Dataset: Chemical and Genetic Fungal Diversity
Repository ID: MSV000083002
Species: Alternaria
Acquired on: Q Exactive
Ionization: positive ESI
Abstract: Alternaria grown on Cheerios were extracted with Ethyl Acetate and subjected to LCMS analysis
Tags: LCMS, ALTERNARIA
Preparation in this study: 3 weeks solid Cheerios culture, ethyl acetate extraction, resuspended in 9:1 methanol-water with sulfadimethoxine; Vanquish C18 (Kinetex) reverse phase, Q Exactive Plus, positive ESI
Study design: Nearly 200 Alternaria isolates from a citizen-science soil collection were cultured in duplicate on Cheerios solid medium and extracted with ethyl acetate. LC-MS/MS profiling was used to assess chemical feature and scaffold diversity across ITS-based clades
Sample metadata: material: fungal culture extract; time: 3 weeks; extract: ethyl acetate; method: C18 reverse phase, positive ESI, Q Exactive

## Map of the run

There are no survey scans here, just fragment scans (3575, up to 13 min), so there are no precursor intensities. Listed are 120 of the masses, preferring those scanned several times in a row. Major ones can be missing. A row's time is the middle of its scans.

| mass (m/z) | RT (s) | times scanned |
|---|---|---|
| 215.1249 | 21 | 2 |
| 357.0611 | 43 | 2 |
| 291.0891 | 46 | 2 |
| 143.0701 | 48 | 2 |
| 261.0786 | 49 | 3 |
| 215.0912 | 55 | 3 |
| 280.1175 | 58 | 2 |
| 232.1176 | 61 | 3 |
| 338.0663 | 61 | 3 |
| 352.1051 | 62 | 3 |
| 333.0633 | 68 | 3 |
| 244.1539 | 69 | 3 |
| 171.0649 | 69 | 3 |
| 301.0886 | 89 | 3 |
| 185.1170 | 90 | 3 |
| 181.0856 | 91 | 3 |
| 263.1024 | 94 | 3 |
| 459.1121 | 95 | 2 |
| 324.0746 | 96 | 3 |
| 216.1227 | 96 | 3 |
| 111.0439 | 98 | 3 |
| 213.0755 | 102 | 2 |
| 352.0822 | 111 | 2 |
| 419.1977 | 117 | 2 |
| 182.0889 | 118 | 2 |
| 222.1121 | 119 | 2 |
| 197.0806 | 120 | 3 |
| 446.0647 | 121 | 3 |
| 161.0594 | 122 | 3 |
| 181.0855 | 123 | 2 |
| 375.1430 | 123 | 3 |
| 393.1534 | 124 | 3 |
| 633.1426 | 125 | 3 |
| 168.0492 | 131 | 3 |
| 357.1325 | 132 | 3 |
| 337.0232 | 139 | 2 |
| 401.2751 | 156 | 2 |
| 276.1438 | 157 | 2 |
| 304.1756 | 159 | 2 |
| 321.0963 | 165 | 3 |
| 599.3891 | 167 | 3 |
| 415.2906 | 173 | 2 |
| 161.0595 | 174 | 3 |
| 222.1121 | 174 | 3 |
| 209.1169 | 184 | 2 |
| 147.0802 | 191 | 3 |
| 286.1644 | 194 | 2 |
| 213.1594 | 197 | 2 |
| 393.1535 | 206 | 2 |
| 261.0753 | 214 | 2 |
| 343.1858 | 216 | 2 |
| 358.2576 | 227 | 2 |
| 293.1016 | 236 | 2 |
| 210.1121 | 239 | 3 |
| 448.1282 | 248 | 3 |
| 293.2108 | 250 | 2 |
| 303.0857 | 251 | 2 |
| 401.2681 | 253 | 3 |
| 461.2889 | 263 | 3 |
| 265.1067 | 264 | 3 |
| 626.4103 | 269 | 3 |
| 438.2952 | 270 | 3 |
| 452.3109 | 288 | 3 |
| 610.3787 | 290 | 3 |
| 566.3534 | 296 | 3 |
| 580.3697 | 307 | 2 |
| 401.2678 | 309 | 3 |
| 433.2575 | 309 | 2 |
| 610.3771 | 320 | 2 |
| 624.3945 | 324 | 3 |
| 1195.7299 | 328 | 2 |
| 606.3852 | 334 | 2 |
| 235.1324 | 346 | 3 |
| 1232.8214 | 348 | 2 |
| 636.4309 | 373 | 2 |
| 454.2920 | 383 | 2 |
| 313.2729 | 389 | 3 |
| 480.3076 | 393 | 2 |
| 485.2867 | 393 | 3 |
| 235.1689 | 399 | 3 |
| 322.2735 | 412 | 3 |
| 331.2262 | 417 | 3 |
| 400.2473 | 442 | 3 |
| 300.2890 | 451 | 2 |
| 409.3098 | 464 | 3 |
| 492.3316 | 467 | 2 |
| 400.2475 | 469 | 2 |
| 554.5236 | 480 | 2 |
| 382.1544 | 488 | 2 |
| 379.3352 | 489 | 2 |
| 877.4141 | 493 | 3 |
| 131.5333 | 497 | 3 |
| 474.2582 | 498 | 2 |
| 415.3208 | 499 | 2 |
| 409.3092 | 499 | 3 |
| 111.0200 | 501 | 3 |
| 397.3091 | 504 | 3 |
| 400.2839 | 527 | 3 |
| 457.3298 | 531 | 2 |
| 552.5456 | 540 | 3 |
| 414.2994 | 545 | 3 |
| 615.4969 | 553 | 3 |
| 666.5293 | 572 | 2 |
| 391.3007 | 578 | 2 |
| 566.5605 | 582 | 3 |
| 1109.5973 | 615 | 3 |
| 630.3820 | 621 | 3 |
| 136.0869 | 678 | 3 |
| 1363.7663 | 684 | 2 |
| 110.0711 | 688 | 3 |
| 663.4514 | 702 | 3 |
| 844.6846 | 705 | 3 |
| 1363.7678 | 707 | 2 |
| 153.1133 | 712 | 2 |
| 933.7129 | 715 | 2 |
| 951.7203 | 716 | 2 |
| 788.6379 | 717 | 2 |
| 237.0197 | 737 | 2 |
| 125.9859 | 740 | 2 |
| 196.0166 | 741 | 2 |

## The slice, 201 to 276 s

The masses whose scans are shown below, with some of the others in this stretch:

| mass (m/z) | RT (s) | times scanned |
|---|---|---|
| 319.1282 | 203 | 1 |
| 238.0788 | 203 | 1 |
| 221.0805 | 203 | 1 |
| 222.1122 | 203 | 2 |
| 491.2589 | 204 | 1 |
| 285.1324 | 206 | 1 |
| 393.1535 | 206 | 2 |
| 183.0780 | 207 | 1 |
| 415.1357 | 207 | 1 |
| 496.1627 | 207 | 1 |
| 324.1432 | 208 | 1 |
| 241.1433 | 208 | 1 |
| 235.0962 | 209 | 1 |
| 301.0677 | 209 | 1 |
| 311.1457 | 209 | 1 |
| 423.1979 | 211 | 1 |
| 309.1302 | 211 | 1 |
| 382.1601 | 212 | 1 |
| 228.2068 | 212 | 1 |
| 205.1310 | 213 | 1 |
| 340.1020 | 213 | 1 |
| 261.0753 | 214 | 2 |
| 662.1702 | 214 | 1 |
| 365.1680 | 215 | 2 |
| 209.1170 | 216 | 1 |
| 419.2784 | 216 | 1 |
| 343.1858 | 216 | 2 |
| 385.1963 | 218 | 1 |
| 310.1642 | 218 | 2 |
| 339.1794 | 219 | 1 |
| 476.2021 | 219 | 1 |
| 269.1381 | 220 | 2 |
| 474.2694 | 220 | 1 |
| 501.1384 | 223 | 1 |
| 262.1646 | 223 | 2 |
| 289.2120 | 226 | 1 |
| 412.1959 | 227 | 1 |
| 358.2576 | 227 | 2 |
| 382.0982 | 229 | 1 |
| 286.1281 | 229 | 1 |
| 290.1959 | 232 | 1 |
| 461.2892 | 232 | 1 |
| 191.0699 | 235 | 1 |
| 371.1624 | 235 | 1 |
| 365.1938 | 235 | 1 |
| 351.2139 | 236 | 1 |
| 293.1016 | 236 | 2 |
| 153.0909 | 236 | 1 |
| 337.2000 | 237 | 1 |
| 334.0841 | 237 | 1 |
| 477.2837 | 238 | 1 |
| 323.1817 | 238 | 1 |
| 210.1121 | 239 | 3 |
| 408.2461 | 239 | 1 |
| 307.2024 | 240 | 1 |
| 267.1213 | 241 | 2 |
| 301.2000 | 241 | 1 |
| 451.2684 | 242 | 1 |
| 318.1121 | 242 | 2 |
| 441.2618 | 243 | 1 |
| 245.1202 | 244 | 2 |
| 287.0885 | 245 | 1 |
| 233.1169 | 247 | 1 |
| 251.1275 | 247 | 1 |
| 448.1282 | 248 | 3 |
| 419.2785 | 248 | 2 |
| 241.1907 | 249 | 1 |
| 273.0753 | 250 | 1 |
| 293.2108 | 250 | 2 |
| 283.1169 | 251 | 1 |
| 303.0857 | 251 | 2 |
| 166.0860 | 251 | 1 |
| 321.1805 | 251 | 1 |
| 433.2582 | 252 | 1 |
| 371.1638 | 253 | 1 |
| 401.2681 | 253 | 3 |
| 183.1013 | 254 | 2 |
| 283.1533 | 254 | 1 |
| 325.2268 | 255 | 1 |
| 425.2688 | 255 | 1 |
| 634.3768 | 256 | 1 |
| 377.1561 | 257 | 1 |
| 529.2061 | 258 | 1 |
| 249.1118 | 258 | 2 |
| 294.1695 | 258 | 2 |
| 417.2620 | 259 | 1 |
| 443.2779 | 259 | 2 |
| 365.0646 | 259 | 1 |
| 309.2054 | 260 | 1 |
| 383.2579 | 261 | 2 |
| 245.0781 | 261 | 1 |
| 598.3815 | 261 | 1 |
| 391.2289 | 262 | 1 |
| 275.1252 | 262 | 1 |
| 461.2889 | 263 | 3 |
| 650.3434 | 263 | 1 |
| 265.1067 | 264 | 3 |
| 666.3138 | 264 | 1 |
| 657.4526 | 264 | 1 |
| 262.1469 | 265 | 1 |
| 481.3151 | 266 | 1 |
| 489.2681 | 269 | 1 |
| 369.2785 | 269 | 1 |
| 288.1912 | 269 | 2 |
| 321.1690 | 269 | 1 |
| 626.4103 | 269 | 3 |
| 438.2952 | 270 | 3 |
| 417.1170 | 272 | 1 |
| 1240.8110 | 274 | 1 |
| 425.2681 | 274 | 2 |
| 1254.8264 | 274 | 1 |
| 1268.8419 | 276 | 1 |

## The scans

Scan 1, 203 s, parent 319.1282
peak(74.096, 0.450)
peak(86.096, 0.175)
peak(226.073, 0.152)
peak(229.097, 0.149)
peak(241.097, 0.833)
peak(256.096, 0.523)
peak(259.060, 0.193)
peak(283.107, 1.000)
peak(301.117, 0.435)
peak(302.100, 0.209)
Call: Likely formula C16H18N2O5 ([M+H]+, ion C16H19N2O5+). Estimated probability 0.94.
Chance of each structure for C16H18N2O5 [M+H]+: C=CC1=C(C)C(=O)NC1(O)C=C1NC(=O)C(CCC(=O)O)=C1C, p=0.19; C=CC1=C(C)C(=O)NC1=CC1(O)NC(=O)C(CCC(=O)O)=C1C, p=0.08; C=CC1=C(C)C(O)(C=C2NC(=O)C(CCC(=O)O)=C2C)NC1=O, p=0.06; other, p=0.67
Annotated peaks: 301.117 = C16H17N2O4+ loss of H2O; 283.107 = C16H15N2O3+ loss of 2 H2O; 259.060 = C14H11O5+ loss of C2H8N2; 256.096 = C15H14NO3+ loss of CH5NO2; 241.097 = C14H13N2O2+ loss of C2H6O3; 229.097 = C13H13N2O2+ loss of C3H6O3; 226.073 = C13H10N2O2+•; 86.096 = C5H12N+; 74.096 = C4H12N+

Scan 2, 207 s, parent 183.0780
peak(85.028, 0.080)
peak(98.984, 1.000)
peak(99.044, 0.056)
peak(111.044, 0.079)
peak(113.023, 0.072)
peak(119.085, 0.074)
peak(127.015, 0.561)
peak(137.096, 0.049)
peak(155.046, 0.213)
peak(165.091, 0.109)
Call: Triethyl phosphate, CCOP(=O)(OCC)OCC; C6H15O4P, [M+H]+. No standard was run. Estimated probability 0.93.
Chance of each structure for C6H15O4P [M+H]+: Triethyl phosphate, CCOP(=O)(OCC)OCC, p=0.93; other, p=0.07
Annotated peaks: 155.046 = C4H12O4P+ loss of C2H4; 127.015 = C2H8O4P+ loss of C4H8; 98.984 = H4O4P+ loss of C6H12

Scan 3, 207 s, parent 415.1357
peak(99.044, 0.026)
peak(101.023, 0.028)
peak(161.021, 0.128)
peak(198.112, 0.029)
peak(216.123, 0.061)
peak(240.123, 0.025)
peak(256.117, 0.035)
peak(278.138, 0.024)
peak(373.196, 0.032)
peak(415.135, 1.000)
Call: Small ions: 101.023 C4H5O3+, 99.044 C5H7O2+.

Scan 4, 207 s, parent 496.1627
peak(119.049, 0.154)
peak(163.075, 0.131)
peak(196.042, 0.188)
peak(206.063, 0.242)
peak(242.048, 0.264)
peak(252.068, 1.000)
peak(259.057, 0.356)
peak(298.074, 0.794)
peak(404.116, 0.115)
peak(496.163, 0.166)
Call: Tentative formulas, best first: C23H30NO9S+, score 0.77. Under C23H30NO9S+: peaks explained: 404.116 C20H22NO6S+, 298.074 C13H16NO5S+, 259.057 C18H11S+, 252.068 C12H14NO3S+, 242.048 C10H12NO4S+, 206.063 C11H12NOS+, 196.042 C9H10NO2S+, 163.075 C10H11O2+, 119.049 C8H7O+.

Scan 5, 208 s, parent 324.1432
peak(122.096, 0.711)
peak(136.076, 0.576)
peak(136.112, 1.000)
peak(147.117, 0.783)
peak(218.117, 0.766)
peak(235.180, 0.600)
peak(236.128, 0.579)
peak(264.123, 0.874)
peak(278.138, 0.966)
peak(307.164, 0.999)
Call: Likely formula C16H21NO6 ([M+H]+, ion C16H22NO6+). Estimated probability 0.84.
Annotated peaks: 278.138 = C15H20NO4+ loss of CH2O2; 264.123 = C14H18NO4+ loss of C2H4O2; 236.128 = C13H18NO3+ loss of C3H4O3; 218.117 = C13H16NO2+; 147.117 = C11H15+; 136.112 = C9H14N+; 136.076 = C8H10NO+; 122.096 = C8H12N+

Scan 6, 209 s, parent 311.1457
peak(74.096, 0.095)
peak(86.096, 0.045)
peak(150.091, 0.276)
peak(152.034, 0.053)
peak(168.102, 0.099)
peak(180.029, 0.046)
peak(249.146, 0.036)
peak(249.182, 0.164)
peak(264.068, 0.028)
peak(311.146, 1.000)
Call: Small ions: 168.102 C9H14NO2+, 150.091 C9H12NO+, 86.096 C5H12N+, 74.096 C4H12N+.

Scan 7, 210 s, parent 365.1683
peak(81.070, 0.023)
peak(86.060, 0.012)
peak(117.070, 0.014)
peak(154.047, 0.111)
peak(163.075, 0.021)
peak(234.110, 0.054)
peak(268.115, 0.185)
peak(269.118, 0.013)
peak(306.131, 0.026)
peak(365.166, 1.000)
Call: Likely formula C16H26N2O6 ([M+Na]+, ion C16H26N2NaO6+). Estimated probability 0.90.
Annotated peaks: 365.166 = C16H26N2NaO6+ (precursor); 306.131 = C14H21NNaO5+ loss of C2H5NO; 268.115 = C11H19NNaO5+ loss of C5H7NO; 234.110 = C11H17NNaO3+; 163.075 = C10H11O2+; 154.047 = C5H9NNaO3+; 117.070 = C9H9+; 86.060 = C4H8NO+; 81.070 = C6H9+

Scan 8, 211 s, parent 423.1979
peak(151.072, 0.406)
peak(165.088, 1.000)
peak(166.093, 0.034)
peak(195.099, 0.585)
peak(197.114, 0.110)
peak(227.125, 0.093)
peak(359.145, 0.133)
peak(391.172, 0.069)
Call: Tentative formulas, best first: C20H32NaO8+, score 0.63. The first would be C20H32O8 as [M+Na]+. Under C20H32NaO8+: assigned product ions: 391.172 C19H28NaO7+, 227.125 C10H20NaO4+, 197.114 C9H18NaO3+, 195.099 C9H16NaO3+, 165.088 C8H14NaO2+, 151.072 C7H12NaO2+.

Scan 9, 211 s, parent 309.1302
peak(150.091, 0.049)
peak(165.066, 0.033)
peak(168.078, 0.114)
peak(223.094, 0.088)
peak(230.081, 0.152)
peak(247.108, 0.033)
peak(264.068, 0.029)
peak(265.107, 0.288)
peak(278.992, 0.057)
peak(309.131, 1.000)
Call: Tentative composition C14H22NaO6+. Another ion of the same compound would help confirm this.

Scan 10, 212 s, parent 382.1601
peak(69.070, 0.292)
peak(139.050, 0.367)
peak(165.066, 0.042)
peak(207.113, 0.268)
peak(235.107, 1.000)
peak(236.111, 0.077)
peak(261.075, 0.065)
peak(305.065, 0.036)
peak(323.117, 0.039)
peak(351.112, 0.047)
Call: Tentative composition C17H24N3O7+. Estimated probability 0.69.
Annotated peaks: 261.075 = C14H13O5+; 235.107 = C12H15N2O3+; 207.113 = C11H15N2O2+; 165.066 = C8H9N2O2+; 139.050 = C6H7N2O2+; 69.070 = C5H9+

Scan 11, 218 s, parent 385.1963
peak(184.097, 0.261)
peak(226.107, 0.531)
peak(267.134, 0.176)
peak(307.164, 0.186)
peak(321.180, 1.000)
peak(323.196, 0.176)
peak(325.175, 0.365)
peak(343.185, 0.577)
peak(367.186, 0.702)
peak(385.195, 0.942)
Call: Likely formula C18H28N2O7 ([M+H]+, ion C18H29N2O7+). Estimated probability 0.94.
Annotated peaks: 385.195 = C18H29N2O7+ (precursor); 367.186 = C18H27N2O6+ loss of H2O; 343.185 = C16H27N2O6+ loss of C2H2O; 325.175 = C16H25N2O5+ loss of C2H4O2; 323.196 = C17H27N2O4+ loss of CH2O3; 321.180 = C17H25N2O4+ loss of CH2O2 + H2O; 307.164 = C16H23N2O4+ loss of C2H6O3; 267.134 = C13H19N2O4+; 226.107 = C11H16NO4+; 184.097 = C9H14NO3+

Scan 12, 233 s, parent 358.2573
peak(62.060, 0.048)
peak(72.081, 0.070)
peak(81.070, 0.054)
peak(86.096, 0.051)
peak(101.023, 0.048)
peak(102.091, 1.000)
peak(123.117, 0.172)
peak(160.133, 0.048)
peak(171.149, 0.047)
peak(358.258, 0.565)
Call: Tentative composition C19H36NO5+. Estimated probability 0.61.
Chance of each structure for C19H35NO5 [M+H]+: CCCCOC(=O)CCC(=O)OC1CC(C)(C)N(CCO)C(C)(C)C1 (in silico), p=0.12; other, p=0.88
Annotated peaks: 358.258 = C19H36NO5+ (precursor); 160.133 = C8H18NO2+; 123.117 = C9H15+; 102.091 = C5H12NO+; 101.023 = C4H5O3+; 86.096 = C5H12N+; 81.070 = C6H9+; 72.081 = C4H10N+; 62.060 = C2H8NO+

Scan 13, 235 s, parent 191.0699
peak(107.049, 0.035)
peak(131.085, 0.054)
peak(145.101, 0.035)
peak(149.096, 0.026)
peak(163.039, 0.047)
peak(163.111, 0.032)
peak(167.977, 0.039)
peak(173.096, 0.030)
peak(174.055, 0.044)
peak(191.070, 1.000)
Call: Neutral losses: C2H4 to 163.039. Small ions: 131.085 C10H11+, 107.049 C7H7O+.

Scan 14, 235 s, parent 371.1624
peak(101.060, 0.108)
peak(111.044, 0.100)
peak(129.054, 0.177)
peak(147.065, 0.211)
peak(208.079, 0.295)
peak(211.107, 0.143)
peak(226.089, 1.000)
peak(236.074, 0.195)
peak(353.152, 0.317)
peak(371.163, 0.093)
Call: Neutral losses: H2O to 353.152. Small ions: 147.065 C6H11O4+, 129.054 C6H9O3+, 111.044 C6H7O2+, 101.060 C5H9O2+. Tentative formulas, best first: C17H27N2O5S+, score 0.46.

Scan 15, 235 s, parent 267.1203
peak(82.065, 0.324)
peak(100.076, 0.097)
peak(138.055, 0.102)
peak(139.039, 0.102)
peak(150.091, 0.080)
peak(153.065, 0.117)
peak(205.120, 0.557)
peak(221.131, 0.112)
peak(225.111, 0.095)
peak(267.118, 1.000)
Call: Tentative composition C12H20NaO5+. Estimated probability 0.59.
Annotated peaks: 267.118 = C12H20NaO5+ (precursor); 225.111 = C12H17O4+; 205.120 = C11H18NaO2+ loss of CH2O3; 139.039 = C7H7O3+

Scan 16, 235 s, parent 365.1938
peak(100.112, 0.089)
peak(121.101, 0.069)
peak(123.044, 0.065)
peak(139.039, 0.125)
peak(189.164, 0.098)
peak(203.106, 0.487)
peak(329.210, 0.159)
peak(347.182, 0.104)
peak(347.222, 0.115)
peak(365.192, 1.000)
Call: Likely formula C18H30O6 ([M+Na]+, ion C18H30NaO6+).

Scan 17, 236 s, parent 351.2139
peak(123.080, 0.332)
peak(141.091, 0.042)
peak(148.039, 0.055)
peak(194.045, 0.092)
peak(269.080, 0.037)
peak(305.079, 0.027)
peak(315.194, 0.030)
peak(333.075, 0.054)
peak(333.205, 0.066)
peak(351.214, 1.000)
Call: Tentative composition C18H32NaO5+. A better scan would help confirm this. Estimated probability 0.82.
Annotated peaks: 351.214 = C18H32NaO5+ (precursor); 141.091 = C8H13O2+; 123.080 = C8H11O+

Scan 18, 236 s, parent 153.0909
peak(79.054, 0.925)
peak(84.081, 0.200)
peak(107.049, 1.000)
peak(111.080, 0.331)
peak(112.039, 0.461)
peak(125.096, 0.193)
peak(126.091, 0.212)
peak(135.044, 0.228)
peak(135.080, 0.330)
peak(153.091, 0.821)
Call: Neutral losses: H2O to 135.080, CO to 125.096, C2H2O to 111.080, C2H6O to 107.049. Small ions: 135.080 C9H11O+, 125.096 C8H13O+, 111.080 C7H11O+, 107.049 C7H7O+, 84.081 C5H10N+, 79.054 C6H7+.

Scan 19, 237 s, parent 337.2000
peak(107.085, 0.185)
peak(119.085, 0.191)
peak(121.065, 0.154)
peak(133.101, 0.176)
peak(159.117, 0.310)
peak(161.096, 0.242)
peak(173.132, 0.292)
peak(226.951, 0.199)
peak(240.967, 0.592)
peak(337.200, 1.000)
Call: Ion formula C19H29O5+; adduct and structure open. Estimated probability 0.96.
Annotated peaks: 337.200 = C19H29O5+ (precursor); 173.132 = C13H17+; 161.096 = C11H13O+; 159.117 = C12H15+; 133.101 = C10H13+; 121.065 = C8H9O+; 119.085 = C9H11+; 107.085 = C8H11+

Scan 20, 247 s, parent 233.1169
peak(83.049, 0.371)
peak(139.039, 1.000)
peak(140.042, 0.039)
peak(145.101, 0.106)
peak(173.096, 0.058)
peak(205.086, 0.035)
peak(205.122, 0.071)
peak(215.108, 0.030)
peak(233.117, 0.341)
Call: Ion formula C14H17O3+; adduct and structure open. Estimated probability 1.00.
Annotated peaks: 233.117 = C14H17O3+ (precursor); 205.122 = C13H17O2+ loss of CO; 173.096 = C12H13O+ loss of C2H4O2; 145.101 = C11H13+ loss of C3H4O3; 139.039 = C7H7O3+ loss of C7H10; 83.049 = C5H7O+

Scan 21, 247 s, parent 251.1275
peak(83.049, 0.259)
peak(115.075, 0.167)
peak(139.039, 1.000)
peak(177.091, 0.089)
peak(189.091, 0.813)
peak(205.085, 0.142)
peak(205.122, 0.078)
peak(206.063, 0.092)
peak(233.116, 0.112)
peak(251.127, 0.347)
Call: Likely formula C14H18O4 ([M+H]+, ion C14H19O4+). Estimated probability 0.89.
Annotated peaks: 251.127 = C14H19O4+ (precursor); 233.116 = C14H17O3+ loss of H2O; 205.122 = C13H17O2+ loss of CH2O2; 205.085 = C12H13O3+ loss of C2H6O; 189.091 = C12H13O2+ loss of C2H6O2; 177.091 = C11H13O2+ loss of C3H6O2; 139.039 = C7H7O3+; 115.075 = C6H11O2+; 83.049 = C5H7O+

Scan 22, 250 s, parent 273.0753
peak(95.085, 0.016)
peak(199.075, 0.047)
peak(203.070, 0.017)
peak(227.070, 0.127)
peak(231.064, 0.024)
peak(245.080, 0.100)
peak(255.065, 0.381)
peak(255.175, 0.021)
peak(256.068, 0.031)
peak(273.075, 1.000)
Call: Ion formula C15H13O5+; adduct and structure open. Estimated probability 1.00.
Annotated peaks: 273.075 = C15H13O5+ (precursor); 255.065 = C15H11O4+ loss of H2O; 245.080 = C14H13O4+ loss of CO; 231.064 = C13H11O4+ loss of C2H2O; 227.070 = C14H11O3+ loss of CH2O2; 203.070 = C12H11O3+ loss of C3H2O2; 199.075 = C13H11O2+ loss of C2H2O3

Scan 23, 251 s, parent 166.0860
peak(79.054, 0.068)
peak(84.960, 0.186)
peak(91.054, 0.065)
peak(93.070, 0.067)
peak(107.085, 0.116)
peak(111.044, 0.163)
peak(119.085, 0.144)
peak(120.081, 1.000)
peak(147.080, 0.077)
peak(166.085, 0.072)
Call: Likely formula C9H11NO2 ([M+H]+, ion C9H12NO2+). Estimated probability 0.90.
Chance of each structure: Cinnamic acid, O=C(O)C=Cc1ccccc1 as [M+NH4]+, p=0.13; Phenylalanine, NC(Cc1ccccc1)C(=O)O as [M+H]+, p=0.05; other, p=0.82
Annotated peaks: 166.085 = C9H12NO2+ (precursor); 120.081 = C8H10N+ loss of CH2O2; 111.044 = C6H7O2+ loss of C3H5N; 107.085 = C8H11+ loss of CHNO2; 93.070 = C7H9+ loss of C2H3NO2; 91.054 = C7H7+ loss of C2H5NO2; 79.054 = C6H7+ loss of C3H5NO2

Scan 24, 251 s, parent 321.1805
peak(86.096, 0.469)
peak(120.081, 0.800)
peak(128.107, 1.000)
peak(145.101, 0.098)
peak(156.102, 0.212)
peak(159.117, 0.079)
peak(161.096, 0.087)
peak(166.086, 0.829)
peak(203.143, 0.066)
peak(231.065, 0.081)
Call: Likely formula C17H24N2O4 ([M+H]+, ion C17H25N2O4+). Estimated probability 0.98. Likely class: Carboxylic acids and derivatives.
Chance of each structure for C17H24N2O4 [M+H]+: CC(=O)NC(CC(C)C)C(=O)NC(Cc1ccccc1)C(=O)O, p=0.20; CCC(C)C(NC(C)=O)C(=O)NC(Cc1ccccc1)C(=O)O (in silico), p=0.16; other, p=0.64
Annotated peaks: 203.143 = C14H19O+; 166.086 = C9H12NO2+; 161.096 = C11H13O+; 159.117 = C12H15+; 156.102 = C8H14NO2+; 145.101 = C11H13+; 128.107 = C7H14NO+; 120.081 = C8H10N+; 86.096 = C5H12N+

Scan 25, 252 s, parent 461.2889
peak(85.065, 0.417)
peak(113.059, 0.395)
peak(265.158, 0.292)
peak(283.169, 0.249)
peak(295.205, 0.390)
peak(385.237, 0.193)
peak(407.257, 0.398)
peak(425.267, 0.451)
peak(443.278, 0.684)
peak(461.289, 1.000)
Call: Ion formula C27H41O6+; adduct and structure open. Estimated probability 1.00.
Annotated peaks: 461.289 = C27H41O6+ (precursor); 443.278 = C27H39O5+ loss of H2O; 425.267 = C27H37O4+ loss of 2 H2O; 407.257 = C27H35O3+ loss of 3 H2O; 385.237 = C24H33O4+ loss of C3H8O2; 295.205 = C21H27O+; 283.169 = C19H23O2+; 113.059 = C6H9O2+; 85.065 = C5H9O+

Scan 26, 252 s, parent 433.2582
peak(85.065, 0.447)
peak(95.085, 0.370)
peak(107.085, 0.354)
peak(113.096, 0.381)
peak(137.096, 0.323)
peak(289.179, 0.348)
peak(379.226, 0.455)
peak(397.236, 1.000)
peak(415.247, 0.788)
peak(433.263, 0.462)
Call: Ion formula C25H37O6+; adduct and structure open. Estimated probability 1.00.
Annotated peaks: 415.247 = C25H35O5+ loss of H2O; 397.236 = C25H33O4+ loss of 2 H2O; 379.226 = C25H31O3+ loss of 3 H2O; 289.179 = C18H25O3+; 137.096 = C9H13O+; 113.096 = C7H13O+; 107.085 = C8H11+; 95.085 = C7H11+; 85.065 = C5H9O+

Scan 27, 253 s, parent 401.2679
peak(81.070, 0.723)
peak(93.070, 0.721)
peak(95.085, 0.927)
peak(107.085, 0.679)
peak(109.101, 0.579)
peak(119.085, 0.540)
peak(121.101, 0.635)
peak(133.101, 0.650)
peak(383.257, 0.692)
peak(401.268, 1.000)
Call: Ion formula C25H37O4+; adduct and structure open. Estimated probability 1.00.
Annotated peaks: 401.268 = C25H37O4+ (precursor); 383.257 = C25H35O3+ loss of H2O; 133.101 = C10H13+; 121.101 = C9H13+; 119.085 = C9H11+; 109.101 = C8H13+; 107.085 = C8H11+; 95.085 = C7H11+; 93.070 = C7H9+; 81.070 = C6H9+

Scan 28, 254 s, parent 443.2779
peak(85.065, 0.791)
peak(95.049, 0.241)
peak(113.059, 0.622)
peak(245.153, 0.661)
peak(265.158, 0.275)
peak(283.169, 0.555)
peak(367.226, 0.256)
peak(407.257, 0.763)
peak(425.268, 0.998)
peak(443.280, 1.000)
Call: Ion formula C27H39O5+; adduct and structure open. Estimated probability 1.00.
Annotated peaks: 443.280 = C27H39O5+ (precursor); 425.268 = C27H37O4+ loss of H2O; 407.257 = C27H35O3+ loss of 2 H2O; 367.226 = C24H31O3+ loss of C3H8O2; 283.169 = C19H23O2+; 265.158 = C19H21O+; 245.153 = C16H21O2+; 113.059 = C6H9O2+; 95.049 = C6H7O+; 85.065 = C5H9O+

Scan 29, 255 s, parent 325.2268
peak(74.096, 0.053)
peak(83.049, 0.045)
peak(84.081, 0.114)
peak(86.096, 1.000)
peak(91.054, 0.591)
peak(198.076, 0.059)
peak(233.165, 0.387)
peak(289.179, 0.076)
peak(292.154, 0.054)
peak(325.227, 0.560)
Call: [M]+ of C21H29N2O. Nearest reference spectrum Denatonium, CC[N+](CC)(CC(=O)Nc1c(C)cccc1C)Cc1ccccc1; the fit is partial, so an isomer is as likely.
Annotated peaks: 325.227 = C21H29N2O+ (precursor); 233.165 = C14H21N2O+ loss of C7H8; 91.054 = C7H7+; 86.096 = C5H12N+; 84.081 = C5H10N+

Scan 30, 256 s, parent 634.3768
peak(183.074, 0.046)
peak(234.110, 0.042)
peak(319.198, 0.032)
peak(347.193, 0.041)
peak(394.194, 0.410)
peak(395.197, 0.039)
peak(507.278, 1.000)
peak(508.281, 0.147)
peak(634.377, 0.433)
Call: Tentative composition C30H53N5NaO8+. Estimated probability 0.51.
Annotated peaks: 634.377 = C30H53N5NaO8+ (precursor); 507.278 = C23H40N4NaO7+; 234.110 = C11H17NNaO3+; 183.074 = C6H12N2NaO3+

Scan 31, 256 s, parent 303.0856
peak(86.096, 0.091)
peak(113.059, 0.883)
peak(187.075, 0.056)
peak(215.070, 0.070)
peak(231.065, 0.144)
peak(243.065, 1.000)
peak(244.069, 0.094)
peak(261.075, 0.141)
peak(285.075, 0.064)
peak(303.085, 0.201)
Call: Likely formula C16H14O6 ([M+H]+, ion C16H15O6+). Estimated probability 0.81.
Annotated peaks: 303.085 = C16H15O6+ (precursor); 285.075 = C16H13O5+ loss of H2O; 261.075 = C14H13O5+ loss of C2H2O; 243.065 = C14H11O4+ loss of C2H4O2; 231.065 = C13H11O4+ loss of C3H4O2; 215.070 = C13H11O3+ loss of C3H4O3; 187.075 = C12H11O2+; 113.059 = C6H9O2+

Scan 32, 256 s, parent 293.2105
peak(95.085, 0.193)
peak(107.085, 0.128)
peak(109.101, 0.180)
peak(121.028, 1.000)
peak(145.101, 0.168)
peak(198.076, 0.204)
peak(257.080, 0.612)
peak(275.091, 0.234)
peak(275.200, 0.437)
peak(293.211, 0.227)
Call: Ion formula C18H29O3+; adduct and structure open. Estimated probability 1.00.
Annotated peaks: 293.211 = C18H29O3+ (precursor); 275.200 = C18H27O2+ loss of H2O; 145.101 = C11H13+; 121.028 = C7H5O2+; 109.101 = C8H13+; 107.085 = C8H11+; 95.085 = C7H11+

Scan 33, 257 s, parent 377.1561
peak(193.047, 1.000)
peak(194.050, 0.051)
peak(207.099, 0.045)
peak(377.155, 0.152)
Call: Likely formula C18H26O7 ([M+Na]+, ion C18H26NaO7+). Estimated probability 0.95.
Annotated peaks: 377.155 = C18H26NaO7+ (precursor); 207.099 = C10H16NaO3+; 193.047 = C8H10NaO4+

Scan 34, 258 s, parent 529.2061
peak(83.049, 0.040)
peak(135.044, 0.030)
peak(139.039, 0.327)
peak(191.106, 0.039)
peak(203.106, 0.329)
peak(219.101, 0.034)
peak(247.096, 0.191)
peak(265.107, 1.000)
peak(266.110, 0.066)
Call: Ion formula C28H33O10+; adduct and structure open. Estimated probability 0.99.
Annotated peaks: 265.107 = C14H17O5+; 247.096 = C14H15O4+; 203.106 = C13H15O2+; 139.039 = C7H7O3+; 83.049 = C5H7O+

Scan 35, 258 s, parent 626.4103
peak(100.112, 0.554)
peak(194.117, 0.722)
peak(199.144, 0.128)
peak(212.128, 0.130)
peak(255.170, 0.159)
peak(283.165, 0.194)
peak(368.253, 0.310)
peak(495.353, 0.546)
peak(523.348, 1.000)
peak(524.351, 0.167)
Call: Likely formula C31H55N5O8 ([M+H]+, ion C31H56N5O8+). Estimated probability 0.95.
Annotated peaks: 523.348 = C27H47N4O6+; 495.353 = C26H47N4O5+; 368.253 = C19H34N3O4+; 283.165 = C14H23N2O4+; 255.170 = C13H23N2O3+; 212.128 = C11H18NO3+; 199.144 = C10H19N2O2+; 194.117 = C11H16NO2+; 100.112 = C6H14N+

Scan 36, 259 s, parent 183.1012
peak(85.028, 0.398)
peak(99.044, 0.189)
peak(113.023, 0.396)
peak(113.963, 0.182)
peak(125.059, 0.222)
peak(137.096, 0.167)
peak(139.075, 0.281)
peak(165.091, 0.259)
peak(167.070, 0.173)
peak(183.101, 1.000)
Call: Ion formula C10H15O3+; adduct and structure open. Estimated probability 1.00.
Annotated peaks: 183.101 = C10H15O3+ (precursor); 167.070 = C9H11O3+ loss of CH4; 165.091 = C10H13O2+ loss of H2O; 139.075 = C8H11O2+ loss of C2H4O; 137.096 = C9H13O+ loss of CH2O2; 125.059 = C7H9O2+ loss of C3H6O; 113.023 = C5H5O3+ loss of C5H10; 99.044 = C5H7O2+ loss of C5H8O; 85.028 = C4H5O2+ loss of C6H10O

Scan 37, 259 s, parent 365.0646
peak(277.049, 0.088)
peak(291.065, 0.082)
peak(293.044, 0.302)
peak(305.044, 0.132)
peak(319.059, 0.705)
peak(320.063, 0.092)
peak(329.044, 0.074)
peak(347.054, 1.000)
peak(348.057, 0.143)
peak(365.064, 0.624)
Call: Likely formula C20H12O7 ([M+H]+, ion C20H13O7+). Estimated probability 0.97.
Annotated peaks: 365.064 = C20H13O7+ (precursor); 347.054 = C20H11O6+ loss of H2O; 319.059 = C19H11O5+ loss of CH2O2; 293.044 = C17H9O5+ loss of C3H4O2; 291.065 = C18H11O4+ loss of C2H2O3; 277.049 = C17H9O4+ loss of C3H4O3

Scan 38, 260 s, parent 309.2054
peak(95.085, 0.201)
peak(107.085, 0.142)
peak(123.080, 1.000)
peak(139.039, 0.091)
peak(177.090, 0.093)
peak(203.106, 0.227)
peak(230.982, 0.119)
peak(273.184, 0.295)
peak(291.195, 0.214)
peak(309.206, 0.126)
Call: Ion formula C18H29O4+; adduct and structure open. Estimated probability 1.00.
Annotated peaks: 309.206 = C18H29O4+ (precursor); 291.195 = C18H27O3+ loss of H2O; 273.184 = C18H25O2+ loss of 2 H2O; 177.090 = C11H13O2+; 139.039 = C7H7O3+; 123.080 = C8H11O+; 107.085 = C8H11+; 95.085 = C7H11+

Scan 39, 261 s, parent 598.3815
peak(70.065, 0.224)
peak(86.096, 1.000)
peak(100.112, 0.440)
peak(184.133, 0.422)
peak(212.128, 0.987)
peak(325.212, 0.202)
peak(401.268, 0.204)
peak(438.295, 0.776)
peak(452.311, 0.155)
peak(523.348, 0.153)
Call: Tentative composition C29H52N5O8+. A better scan would help confirm this. Estimated probability 0.63.
Annotated peaks: 523.348 = C27H47N4O6+ loss of C2H5NO2; 452.311 = C24H42N3O5+; 438.295 = C23H40N3O5+; 401.268 = C25H37O4+; 325.212 = C17H29N2O4+; 212.128 = C11H18NO3+; 184.133 = C10H18NO2+; 100.112 = C6H14N+; 86.096 = C5H12N+; 70.065 = C4H8N+

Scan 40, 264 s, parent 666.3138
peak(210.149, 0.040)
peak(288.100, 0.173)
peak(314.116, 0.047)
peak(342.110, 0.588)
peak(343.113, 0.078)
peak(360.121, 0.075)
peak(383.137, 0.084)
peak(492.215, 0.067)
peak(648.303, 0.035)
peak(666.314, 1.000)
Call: Tentative formulas, best first: C37H45N3NaO7+, score 0.14.

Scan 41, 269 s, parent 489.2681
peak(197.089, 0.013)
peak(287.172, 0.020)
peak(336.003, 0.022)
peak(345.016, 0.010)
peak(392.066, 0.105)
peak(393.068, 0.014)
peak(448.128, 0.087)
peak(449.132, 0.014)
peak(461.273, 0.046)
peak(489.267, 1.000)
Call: Tentative composition C24H41O10+. Another ion of the same compound would help confirm this.

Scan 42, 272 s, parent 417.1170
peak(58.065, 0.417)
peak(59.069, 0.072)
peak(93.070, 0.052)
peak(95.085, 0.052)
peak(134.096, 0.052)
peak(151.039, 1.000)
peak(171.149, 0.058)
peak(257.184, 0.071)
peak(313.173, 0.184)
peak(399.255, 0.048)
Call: Likely formula C21H20O9 ([M+H]+, ion C21H21O9+). Estimated probability 0.72.
Annotated peaks: 151.039 = C8H7O3+; 95.085 = C7H11+; 93.070 = C7H9+

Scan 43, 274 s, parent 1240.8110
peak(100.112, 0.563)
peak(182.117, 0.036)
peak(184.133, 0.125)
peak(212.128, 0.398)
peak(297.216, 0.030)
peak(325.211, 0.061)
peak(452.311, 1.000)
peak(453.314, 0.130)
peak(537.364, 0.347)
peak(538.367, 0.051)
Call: Tentative composition C60H110N11O16+. Another ion of the same compound would help confirm this. Estimated probability 0.65.
Annotated peaks: 452.311 = C24H42N3O5+; 325.211 = C17H29N2O4+; 212.128 = C11H18NO3+; 184.133 = C10H18NO2+; 100.112 = C6H14N+

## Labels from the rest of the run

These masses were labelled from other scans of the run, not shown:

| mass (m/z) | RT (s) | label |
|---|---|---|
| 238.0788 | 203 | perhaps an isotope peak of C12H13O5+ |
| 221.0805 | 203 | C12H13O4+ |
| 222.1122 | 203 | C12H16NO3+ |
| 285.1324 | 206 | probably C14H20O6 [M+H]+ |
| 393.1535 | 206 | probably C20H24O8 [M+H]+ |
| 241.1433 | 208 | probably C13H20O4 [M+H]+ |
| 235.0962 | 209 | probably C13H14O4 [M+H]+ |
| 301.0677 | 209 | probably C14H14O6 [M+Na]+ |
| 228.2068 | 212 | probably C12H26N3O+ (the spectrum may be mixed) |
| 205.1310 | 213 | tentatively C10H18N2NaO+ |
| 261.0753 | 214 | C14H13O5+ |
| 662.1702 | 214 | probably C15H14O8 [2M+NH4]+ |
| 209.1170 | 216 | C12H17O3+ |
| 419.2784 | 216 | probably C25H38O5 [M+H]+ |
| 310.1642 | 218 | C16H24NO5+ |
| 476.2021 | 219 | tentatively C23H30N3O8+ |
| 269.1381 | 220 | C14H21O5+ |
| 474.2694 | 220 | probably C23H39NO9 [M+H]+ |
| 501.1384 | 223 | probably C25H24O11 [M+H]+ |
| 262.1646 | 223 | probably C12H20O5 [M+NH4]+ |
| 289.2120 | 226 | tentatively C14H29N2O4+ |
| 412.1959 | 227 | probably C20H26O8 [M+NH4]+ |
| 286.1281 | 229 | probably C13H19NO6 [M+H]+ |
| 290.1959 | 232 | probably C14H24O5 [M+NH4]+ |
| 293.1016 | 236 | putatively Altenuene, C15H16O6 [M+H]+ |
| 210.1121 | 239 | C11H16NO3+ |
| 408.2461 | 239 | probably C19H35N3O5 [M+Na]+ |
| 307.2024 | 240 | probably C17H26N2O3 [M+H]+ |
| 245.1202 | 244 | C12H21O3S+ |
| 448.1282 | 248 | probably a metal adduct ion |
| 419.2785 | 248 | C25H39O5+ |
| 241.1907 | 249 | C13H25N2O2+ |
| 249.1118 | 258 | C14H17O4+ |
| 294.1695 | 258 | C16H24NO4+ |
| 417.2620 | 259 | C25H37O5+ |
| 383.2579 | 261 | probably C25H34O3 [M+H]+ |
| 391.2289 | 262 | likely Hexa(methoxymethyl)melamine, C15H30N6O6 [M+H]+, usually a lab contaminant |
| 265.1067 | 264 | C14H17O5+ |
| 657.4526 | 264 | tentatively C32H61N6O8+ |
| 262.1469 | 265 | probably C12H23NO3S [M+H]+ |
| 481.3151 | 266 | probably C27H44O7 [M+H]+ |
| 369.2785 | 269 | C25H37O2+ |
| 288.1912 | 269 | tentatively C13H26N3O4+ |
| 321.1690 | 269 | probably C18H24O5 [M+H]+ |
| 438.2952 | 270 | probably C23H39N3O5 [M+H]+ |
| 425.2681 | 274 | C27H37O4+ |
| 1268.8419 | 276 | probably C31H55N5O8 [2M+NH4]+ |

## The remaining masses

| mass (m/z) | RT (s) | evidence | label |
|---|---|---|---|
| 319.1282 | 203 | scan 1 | probably C16H18N2O5 [M+H]+ |
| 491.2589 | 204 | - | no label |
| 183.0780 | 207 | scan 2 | Triethyl phosphate, C6H15O4P [M+H]+, usually a lab contaminant |
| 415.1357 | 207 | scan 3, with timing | probably [M+Na]+ of the molecule that gives 393.1535 (C20H24O8) |
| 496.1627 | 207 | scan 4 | no label |
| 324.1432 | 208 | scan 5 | probably C16H21NO6 [M+H]+ |
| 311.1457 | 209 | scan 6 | no label |
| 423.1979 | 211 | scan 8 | no label |
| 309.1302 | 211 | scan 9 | tentatively C14H22NaO6+ |
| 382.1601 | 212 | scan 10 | tentatively C17H24N3O7+ |
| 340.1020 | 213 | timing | probably [M+NH4]+ of the molecule that gives 662.1702 (C15H14O8) |
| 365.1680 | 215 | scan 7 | probably C16H26N2O6 [M+Na]+ |
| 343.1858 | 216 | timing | probably [M+H]+ of the molecule that gives 365.1680 (C16H26N2O6) |
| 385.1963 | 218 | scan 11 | probably C18H28N2O7 [M+H]+ |
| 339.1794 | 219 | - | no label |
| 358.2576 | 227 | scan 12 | tentatively C19H36NO5+ |
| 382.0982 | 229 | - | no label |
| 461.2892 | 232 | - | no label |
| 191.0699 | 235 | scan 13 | no label |
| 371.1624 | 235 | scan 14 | no label |
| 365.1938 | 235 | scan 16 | probably C18H30O6 [M+Na]+ |
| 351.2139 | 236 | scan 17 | tentatively C18H32NaO5+ |
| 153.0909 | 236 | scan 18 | no label |
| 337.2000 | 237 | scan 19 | C19H29O5+ |
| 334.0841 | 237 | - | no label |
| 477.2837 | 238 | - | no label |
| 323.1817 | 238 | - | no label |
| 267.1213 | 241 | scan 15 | tentatively C12H20NaO5+ |
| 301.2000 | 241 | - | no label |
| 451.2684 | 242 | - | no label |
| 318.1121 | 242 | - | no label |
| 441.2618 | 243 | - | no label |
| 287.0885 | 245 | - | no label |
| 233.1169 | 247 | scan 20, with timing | probably [M+H-H2O]+ of the molecule that gives 251.1275 (C14H18O4) |
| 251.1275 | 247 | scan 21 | probably C14H18O4 [M+H]+ |
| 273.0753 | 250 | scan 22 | C15H13O5+ |
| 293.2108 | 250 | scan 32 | C18H29O3+ |
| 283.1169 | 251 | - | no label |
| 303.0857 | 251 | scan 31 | probably C16H14O6 [M+H]+ |
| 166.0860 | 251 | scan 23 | probably C9H11NO2 [M+H]+ |
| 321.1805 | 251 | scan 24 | probably C17H24N2O4 [M+H]+ |
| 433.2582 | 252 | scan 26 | C25H37O6+ |
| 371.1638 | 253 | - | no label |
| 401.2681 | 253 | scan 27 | C25H37O4+ |
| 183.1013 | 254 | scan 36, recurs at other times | C10H15O3+ (perhaps background, or a peak's tail) |
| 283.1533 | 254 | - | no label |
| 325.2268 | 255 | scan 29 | tentatively Denatonium or an isomer, C21H29N2O [M]+, usually a lab contaminant |
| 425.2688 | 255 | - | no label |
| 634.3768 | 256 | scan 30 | tentatively C30H53N5NaO8+ |
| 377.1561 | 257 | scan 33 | probably C18H26O7 [M+Na]+ |
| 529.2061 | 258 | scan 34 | C28H33O10+ |
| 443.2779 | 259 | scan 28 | C27H39O5+ |
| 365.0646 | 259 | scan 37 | probably C20H12O7 [M+H]+ |
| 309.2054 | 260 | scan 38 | C18H29O4+ |
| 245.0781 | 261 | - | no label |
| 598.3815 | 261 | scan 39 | tentatively C29H52N5O8+ |
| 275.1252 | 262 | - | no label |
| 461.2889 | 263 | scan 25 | C27H41O6+ |
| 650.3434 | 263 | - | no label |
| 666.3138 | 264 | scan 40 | no label |
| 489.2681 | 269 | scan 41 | tentatively C24H41O10+ |
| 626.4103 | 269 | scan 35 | probably C31H55N5O8 [M+H]+ |
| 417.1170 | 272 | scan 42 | probably C21H20O9 [M+H]+ |
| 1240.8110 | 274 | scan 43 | tentatively C60H110N11O16+ |
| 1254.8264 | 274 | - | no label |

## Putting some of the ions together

- At 206 s, 2 masses probably come from one molecule, C20H24O8: 393.1535 [M+H]+ and 415.1357 [M+Na]+.
- At 214 s, 2 masses probably come from one molecule, C15H14O8: 662.1702 [2M+NH4]+ and 340.1020 [M+NH4]+.
- At 215 s, 2 masses probably come from one molecule, C16H26N2O6: 365.1680 [M+Na]+ and 343.1858 [M+H]+.
- At 247 s, 2 masses probably come from one molecule, C14H18O4: 251.1275 [M+H]+ and 233.1169 [M+H-H2O]+.